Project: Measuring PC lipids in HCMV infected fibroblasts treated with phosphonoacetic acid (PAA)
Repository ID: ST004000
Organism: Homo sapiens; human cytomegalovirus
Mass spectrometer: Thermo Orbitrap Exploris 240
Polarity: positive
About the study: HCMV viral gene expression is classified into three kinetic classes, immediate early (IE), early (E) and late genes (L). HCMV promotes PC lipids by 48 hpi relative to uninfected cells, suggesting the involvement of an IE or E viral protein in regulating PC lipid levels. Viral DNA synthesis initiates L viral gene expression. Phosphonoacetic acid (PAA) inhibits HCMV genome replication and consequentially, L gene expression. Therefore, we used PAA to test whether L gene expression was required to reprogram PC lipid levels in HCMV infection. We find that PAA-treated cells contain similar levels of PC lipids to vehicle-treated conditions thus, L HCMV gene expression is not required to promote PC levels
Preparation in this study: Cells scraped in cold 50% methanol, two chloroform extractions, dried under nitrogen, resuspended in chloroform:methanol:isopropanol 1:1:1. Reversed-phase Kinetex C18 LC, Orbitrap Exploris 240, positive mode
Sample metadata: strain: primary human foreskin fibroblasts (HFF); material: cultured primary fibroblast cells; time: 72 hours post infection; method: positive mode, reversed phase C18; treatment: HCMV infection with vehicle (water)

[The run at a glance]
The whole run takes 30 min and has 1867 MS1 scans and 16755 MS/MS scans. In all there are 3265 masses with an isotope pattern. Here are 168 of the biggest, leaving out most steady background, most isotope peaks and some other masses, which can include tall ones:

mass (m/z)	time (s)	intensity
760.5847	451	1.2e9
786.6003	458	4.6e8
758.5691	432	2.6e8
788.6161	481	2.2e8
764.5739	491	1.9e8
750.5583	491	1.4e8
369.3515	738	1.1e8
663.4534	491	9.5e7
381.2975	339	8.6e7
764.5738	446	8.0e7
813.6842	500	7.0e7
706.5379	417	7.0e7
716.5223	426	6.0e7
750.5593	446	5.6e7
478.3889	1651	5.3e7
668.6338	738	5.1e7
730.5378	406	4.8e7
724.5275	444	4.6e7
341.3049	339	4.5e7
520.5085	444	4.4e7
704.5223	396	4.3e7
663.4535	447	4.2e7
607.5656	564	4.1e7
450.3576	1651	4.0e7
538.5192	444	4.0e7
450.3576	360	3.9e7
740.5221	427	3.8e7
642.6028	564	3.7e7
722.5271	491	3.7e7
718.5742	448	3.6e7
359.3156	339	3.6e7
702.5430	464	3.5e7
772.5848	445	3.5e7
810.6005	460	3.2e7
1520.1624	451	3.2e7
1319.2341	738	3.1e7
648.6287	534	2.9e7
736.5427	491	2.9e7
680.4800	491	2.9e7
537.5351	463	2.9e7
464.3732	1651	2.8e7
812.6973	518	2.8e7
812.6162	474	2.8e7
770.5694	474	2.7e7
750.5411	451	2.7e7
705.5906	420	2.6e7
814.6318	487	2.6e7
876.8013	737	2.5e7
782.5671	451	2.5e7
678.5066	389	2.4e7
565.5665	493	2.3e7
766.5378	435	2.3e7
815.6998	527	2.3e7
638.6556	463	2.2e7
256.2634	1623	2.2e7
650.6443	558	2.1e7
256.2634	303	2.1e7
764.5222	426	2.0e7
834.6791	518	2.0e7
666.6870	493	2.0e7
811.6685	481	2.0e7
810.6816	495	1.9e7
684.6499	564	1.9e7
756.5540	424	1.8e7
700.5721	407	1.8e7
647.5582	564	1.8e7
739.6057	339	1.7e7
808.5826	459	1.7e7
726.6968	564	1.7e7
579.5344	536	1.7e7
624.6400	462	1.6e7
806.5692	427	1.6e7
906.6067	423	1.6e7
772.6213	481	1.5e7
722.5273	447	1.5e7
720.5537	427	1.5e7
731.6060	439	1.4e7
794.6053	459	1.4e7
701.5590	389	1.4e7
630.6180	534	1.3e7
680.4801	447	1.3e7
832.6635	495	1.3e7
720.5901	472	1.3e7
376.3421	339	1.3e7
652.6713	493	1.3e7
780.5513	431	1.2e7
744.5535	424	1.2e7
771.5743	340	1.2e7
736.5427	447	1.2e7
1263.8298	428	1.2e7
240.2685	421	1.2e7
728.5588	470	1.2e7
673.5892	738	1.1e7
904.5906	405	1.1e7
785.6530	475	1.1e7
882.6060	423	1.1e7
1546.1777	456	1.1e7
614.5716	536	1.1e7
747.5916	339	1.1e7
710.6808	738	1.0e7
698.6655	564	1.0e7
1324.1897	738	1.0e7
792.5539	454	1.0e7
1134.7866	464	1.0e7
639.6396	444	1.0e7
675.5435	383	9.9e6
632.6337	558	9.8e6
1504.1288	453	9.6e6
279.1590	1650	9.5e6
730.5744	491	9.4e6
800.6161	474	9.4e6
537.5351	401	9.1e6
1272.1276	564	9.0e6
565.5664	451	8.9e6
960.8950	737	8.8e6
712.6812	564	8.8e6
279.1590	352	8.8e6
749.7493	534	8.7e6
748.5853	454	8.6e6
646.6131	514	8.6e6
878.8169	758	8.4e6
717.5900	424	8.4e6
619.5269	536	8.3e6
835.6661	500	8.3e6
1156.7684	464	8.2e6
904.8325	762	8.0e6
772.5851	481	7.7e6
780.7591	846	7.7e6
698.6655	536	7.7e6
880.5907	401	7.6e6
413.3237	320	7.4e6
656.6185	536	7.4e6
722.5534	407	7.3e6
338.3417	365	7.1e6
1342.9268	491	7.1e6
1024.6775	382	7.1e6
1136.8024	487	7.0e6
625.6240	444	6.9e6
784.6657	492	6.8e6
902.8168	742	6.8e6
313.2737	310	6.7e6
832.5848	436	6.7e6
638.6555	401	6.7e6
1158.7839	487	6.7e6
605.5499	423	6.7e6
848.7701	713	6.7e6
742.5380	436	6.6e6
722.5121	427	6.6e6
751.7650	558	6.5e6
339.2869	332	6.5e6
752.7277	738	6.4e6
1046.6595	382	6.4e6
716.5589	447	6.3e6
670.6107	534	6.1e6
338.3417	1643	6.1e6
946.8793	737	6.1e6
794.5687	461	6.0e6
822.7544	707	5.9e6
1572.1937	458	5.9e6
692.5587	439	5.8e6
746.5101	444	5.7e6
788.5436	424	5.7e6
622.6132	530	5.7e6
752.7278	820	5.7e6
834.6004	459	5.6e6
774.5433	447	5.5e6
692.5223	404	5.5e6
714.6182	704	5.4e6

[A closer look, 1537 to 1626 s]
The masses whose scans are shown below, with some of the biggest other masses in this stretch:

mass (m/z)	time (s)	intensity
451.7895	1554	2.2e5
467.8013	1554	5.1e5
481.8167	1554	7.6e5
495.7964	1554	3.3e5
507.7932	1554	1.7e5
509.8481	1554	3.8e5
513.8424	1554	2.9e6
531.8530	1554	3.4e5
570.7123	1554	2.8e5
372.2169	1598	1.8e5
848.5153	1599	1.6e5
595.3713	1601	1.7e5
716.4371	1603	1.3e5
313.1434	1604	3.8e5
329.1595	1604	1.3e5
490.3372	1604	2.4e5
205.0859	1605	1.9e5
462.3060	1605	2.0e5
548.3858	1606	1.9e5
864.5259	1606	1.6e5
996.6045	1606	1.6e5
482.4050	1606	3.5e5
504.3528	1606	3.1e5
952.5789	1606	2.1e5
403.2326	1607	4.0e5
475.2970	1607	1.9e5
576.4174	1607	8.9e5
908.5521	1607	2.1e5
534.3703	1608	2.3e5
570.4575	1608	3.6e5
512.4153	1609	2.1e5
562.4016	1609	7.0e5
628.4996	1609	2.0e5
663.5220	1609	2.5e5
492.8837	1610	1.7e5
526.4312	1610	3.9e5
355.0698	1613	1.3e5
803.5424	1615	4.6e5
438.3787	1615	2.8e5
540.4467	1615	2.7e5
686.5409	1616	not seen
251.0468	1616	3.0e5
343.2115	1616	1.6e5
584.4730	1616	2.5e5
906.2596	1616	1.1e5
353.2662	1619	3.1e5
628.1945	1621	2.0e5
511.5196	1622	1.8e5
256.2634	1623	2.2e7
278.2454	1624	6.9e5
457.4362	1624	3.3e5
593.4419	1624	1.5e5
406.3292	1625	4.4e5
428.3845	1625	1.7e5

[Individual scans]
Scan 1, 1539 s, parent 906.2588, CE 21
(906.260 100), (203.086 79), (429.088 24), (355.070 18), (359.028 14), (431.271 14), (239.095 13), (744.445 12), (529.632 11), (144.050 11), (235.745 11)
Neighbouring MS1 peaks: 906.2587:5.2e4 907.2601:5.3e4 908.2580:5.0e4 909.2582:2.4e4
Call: Reads as siloxane background ion. Confidence 0.95.

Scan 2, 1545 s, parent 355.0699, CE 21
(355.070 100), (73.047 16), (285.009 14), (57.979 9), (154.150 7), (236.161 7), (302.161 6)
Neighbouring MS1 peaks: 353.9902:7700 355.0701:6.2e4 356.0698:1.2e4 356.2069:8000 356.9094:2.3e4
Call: Reads as siloxane background ion. A better scan would help confirm this. Confidence 0.93.

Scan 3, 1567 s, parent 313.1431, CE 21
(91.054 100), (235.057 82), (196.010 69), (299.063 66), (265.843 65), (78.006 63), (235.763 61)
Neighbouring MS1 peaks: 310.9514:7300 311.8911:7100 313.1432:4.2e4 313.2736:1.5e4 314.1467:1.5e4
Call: Best ion formula, uncertain: C19H21O4+. Some main peaks are unassigned, so the spectrum may be mixed.

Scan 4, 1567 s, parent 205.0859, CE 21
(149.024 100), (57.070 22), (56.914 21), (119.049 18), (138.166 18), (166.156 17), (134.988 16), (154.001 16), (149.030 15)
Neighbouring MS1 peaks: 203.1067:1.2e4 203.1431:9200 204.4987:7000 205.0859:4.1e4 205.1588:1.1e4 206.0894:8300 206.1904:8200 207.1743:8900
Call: Composition C12H13O3+; not identified further. Confidence 0.97.
Peak assignments:
- 57.070 C4H9+
- 119.049 C8H7O+
- 149.024 C8H5O3+

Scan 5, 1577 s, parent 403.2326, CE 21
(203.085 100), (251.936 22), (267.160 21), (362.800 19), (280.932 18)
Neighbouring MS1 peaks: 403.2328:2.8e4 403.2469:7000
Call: Composition C20H35O8+; not identified further. Confidence 0.92.
Peak assignments:
- 203.085 C16H11+
- 267.160 C15H23O4+

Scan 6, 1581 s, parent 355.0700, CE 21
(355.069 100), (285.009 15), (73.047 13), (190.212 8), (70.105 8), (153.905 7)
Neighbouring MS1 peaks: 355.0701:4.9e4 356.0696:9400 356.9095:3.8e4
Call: Reads as siloxane background ion. A better scan would help confirm this. Confidence 0.93.

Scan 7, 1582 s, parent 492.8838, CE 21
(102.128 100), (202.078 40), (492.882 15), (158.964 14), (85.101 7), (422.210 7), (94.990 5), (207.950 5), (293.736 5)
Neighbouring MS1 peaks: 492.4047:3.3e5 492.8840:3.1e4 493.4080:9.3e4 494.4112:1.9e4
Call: No confident formula. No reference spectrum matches. The spectrum may be mixed.

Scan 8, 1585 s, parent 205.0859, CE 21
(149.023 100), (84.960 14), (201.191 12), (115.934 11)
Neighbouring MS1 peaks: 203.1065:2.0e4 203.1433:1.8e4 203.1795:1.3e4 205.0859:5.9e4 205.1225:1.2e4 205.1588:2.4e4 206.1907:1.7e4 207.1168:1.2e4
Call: Composition C12H13O3+; not identified further. Confidence 0.98.
Structure candidates for C12H14O4 [M+H-H2O]+, most likely first:
- 10% Monobutyl phthalate, CCCCOC(=O)c1ccccc1C(=O)O
- 90% something else
Peak assignments:
- 149.023 C8H5O3+

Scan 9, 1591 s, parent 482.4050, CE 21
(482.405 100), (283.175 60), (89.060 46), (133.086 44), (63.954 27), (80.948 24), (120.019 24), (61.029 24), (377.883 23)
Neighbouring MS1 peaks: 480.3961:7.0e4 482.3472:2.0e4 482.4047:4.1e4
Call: Likely formula C25H52O7 ([M+NH4]+, ion C25H56NO7+). A better scan would help confirm this. Confidence 0.88.
Structure candidates for C25H52O7 [M+NH4]+, most likely first:
- 20% CCCCCCCCCCCCCOCCOCCOCCOCCOCCOCCO
- 9% CCCCCCCCCCCC(C)OCCOCCOCCOCCOCCOCCO (in silico)
- 71% something else
Peak assignments:
- 61.029 C2H5O2+
- 283.175 C12H27O7+
- 482.405 C25H56NO7+ precursor

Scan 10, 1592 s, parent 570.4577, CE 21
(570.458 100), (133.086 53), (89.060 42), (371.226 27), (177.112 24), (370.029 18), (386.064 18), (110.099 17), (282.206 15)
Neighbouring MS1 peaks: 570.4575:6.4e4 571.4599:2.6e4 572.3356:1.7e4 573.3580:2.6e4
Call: Composition C29H64NO9+; not identified further. Confidence 0.97. Likely class: Organooxygen compounds.
Peak assignments:
- 89.060 C4H9O2+
- 133.086 C6H13O3+
- 177.112 C8H17O4+
- 282.206 C16H28NO3+
- 371.226 C16H35O9+
- 570.458 C29H64NO9+ precursor

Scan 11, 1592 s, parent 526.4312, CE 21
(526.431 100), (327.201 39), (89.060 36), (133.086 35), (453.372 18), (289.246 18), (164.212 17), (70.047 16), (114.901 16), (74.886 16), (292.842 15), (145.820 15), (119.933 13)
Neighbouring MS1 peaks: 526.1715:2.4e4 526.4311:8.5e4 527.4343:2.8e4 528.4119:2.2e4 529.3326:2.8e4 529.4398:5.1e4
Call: Composition C27H60NO8+; not identified further. A better scan would help confirm this.

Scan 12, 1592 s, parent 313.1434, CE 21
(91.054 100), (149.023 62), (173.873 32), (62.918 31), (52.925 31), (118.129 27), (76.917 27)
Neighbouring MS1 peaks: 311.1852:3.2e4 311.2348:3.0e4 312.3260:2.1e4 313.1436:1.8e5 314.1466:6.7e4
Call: [M+H]+ of C19H20O4; a weak lead is Benzyl butyl phthalate, CCCCOC(=O)c1ccccc1C(=O)OCc1ccccc1 or something close to it. Confidence 0.65.
Peak assignments:
- 91.054 C7H7+
- 149.023 C8H5O3+

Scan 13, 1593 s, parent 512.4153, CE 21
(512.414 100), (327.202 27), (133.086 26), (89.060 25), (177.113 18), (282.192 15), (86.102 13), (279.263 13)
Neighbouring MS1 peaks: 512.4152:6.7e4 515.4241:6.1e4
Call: Likely formula C26H54O8 ([M+NH4]+, ion C26H58NO8+). Confidence 0.91.
Structure candidates for C26H54O8 [M+NH4]+, most likely first:
- 28% Dodecylheptaglycol, CCCCCCCCCCCCOCCOCCOCCOCCOCCOCCOCCO
- 5% CCCCCCCCCCC(C)OCCOCCOCCOCCOCCOCCOCCO (in silico)
- 67% something else
Peak assignments:
- 89.060 C4H9O2+
- 133.086 C6H13O3+
- 177.113 C8H17O4+
- 327.202 C14H31O8+
- 512.414 C26H58NO8+ precursor

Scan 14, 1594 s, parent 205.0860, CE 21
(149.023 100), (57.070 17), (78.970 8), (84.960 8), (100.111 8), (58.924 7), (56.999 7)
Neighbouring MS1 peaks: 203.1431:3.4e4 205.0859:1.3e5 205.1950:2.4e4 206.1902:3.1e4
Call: Composition C12H13O3+; not identified further. Confidence 0.97.
Peak assignments:
- 57.070 C4H9+
- 149.023 C8H5O3+

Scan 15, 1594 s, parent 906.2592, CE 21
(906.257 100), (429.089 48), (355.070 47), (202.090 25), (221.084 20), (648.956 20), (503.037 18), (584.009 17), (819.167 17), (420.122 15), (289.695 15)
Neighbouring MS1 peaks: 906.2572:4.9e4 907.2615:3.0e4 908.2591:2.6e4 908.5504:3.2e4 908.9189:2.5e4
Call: Reads as siloxane background ion. A better scan would help confirm this. Confidence 0.93.

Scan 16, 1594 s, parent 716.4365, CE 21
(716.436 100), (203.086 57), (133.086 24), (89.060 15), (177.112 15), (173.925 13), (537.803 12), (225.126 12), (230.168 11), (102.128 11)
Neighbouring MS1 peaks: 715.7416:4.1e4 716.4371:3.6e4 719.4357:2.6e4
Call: No confident formula. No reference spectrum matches. The spectrum may be mixed.

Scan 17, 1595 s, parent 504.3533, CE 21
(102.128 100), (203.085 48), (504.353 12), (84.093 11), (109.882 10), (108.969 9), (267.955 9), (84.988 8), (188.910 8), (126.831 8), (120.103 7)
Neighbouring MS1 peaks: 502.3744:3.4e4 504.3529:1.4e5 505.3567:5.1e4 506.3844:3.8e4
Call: Candidate ion formulas, none certain: C26H50NO8+, score 0.37. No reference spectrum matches.

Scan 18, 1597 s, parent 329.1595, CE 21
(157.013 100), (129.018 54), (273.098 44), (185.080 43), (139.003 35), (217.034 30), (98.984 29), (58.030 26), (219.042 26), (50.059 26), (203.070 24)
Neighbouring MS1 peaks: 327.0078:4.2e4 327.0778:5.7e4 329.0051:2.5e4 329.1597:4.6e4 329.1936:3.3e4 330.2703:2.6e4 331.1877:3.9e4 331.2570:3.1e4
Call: Best ion formula, uncertain: C16H25O7+. Confidence 0.51. The spectrum may be mixed.
Peak assignments:
- 129.018 C5H5O4+
- 157.013 C6H5O5+
- 185.080 C9H13O4+
- 217.034 C8H9O7+
- 273.098 C12H17O7+

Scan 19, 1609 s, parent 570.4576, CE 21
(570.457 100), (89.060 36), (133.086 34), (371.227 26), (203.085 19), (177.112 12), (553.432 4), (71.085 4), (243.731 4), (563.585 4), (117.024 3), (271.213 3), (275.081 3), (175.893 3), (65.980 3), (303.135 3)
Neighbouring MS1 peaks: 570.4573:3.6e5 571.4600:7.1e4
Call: Likely formula C29H60O9 ([M+NH4]+, ion C29H64NO9+). A better scan would help confirm this. Confidence 0.89.
Structure candidates for C29H60O9 [M+NH4]+, most likely first:
- 19% CCCCCCCCCCCC(C)OCCOCCOCCOCCOCCOCCOCCOCCO
- 5% CCCCCCCCCCCCCOCCOCCOCCOCCOCCOCCOCCOCCO
- 76% something else
Peak assignments:
- 71.085 C5H11+
- 89.060 C4H9O2+
- 133.086 C6H13O3+
- 177.112 C8H17O4+
- 371.227 C16H35O9+
- 553.432 C29H61O9+
- 570.457 C29H64NO9+ precursor

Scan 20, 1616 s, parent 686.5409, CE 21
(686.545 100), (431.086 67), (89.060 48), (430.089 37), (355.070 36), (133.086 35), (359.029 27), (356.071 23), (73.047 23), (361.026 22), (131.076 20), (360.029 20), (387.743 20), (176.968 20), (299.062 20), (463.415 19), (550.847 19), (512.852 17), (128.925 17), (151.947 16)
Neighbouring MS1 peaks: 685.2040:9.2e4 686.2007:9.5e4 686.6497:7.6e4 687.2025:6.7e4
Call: No confident formula. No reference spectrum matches.

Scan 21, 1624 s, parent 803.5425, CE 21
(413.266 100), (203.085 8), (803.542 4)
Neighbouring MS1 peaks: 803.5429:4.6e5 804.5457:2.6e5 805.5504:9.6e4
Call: Best ion formula, uncertain: C48H76NaO8+. Confidence 0.74. Likely class: Steroids and steroid derivatives.
Peak assignments:
- 203.085 C16H11+
- 413.266 C24H38NaO4+
- 803.542 C48H76NaO8+ precursor

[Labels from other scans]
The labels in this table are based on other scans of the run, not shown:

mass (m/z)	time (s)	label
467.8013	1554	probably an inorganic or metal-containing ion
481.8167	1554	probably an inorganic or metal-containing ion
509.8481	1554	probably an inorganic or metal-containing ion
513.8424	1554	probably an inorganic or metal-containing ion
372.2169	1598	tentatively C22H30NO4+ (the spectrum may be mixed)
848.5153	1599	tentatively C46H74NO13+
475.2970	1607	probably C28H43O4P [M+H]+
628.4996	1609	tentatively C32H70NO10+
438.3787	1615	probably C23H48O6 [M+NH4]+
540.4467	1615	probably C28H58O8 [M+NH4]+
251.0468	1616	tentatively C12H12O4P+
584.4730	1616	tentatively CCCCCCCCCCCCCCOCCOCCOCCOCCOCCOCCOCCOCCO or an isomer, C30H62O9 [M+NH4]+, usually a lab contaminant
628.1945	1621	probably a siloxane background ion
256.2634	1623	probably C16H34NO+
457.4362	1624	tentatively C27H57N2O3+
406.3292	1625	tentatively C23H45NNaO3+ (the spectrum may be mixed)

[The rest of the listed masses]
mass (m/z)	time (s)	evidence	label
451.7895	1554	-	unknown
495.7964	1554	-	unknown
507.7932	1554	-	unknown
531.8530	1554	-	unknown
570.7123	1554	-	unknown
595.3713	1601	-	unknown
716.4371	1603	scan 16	unknown
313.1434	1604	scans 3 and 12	tentatively Benzyl butyl phthalate or an isomer, C19H20O4 [M+H]+, usually a lab contaminant
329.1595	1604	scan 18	tentatively C16H25O7+ (the spectrum may be mixed)
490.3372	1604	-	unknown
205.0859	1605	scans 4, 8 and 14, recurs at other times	C12H13O3+ (perhaps background, or a peak's tail)
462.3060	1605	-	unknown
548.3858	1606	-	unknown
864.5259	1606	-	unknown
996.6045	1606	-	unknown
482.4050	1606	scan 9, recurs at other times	probably C25H52O7 [M+NH4]+ (perhaps background, or a peak's tail)
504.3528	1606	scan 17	unknown
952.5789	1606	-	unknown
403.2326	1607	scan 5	C20H35O8+
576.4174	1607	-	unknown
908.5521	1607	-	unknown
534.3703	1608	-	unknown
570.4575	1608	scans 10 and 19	probably C29H60O9 [M+NH4]+
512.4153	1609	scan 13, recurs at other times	probably C26H54O8 [M+NH4]+ (perhaps background, or a peak's tail)
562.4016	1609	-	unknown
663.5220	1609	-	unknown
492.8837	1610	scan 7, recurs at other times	unknown (perhaps background, or a peak's tail)
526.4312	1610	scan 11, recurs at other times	probably C27H60NO8+ (perhaps background, or a peak's tail)
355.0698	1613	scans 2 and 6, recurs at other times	probably a siloxane background ion (perhaps background, or a peak's tail)
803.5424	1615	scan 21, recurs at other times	tentatively C48H76NaO8+ (perhaps background, or a peak's tail)
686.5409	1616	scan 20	unknown
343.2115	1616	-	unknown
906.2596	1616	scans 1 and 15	probably a siloxane background ion
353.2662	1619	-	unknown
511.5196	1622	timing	probably [2M+H]+ of the molecule that gives 256.2634 (C16H33NO)
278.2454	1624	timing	probably [M+Na]+ of the molecule that gives 256.2634 (C16H33NO)
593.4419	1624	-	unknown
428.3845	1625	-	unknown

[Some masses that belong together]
- At 1623 s, 3 masses probably come from one molecule, C16H33NO: 256.2634 [M+H]+, 278.2454 [M+Na]+ and 511.5196 [2M+H]+.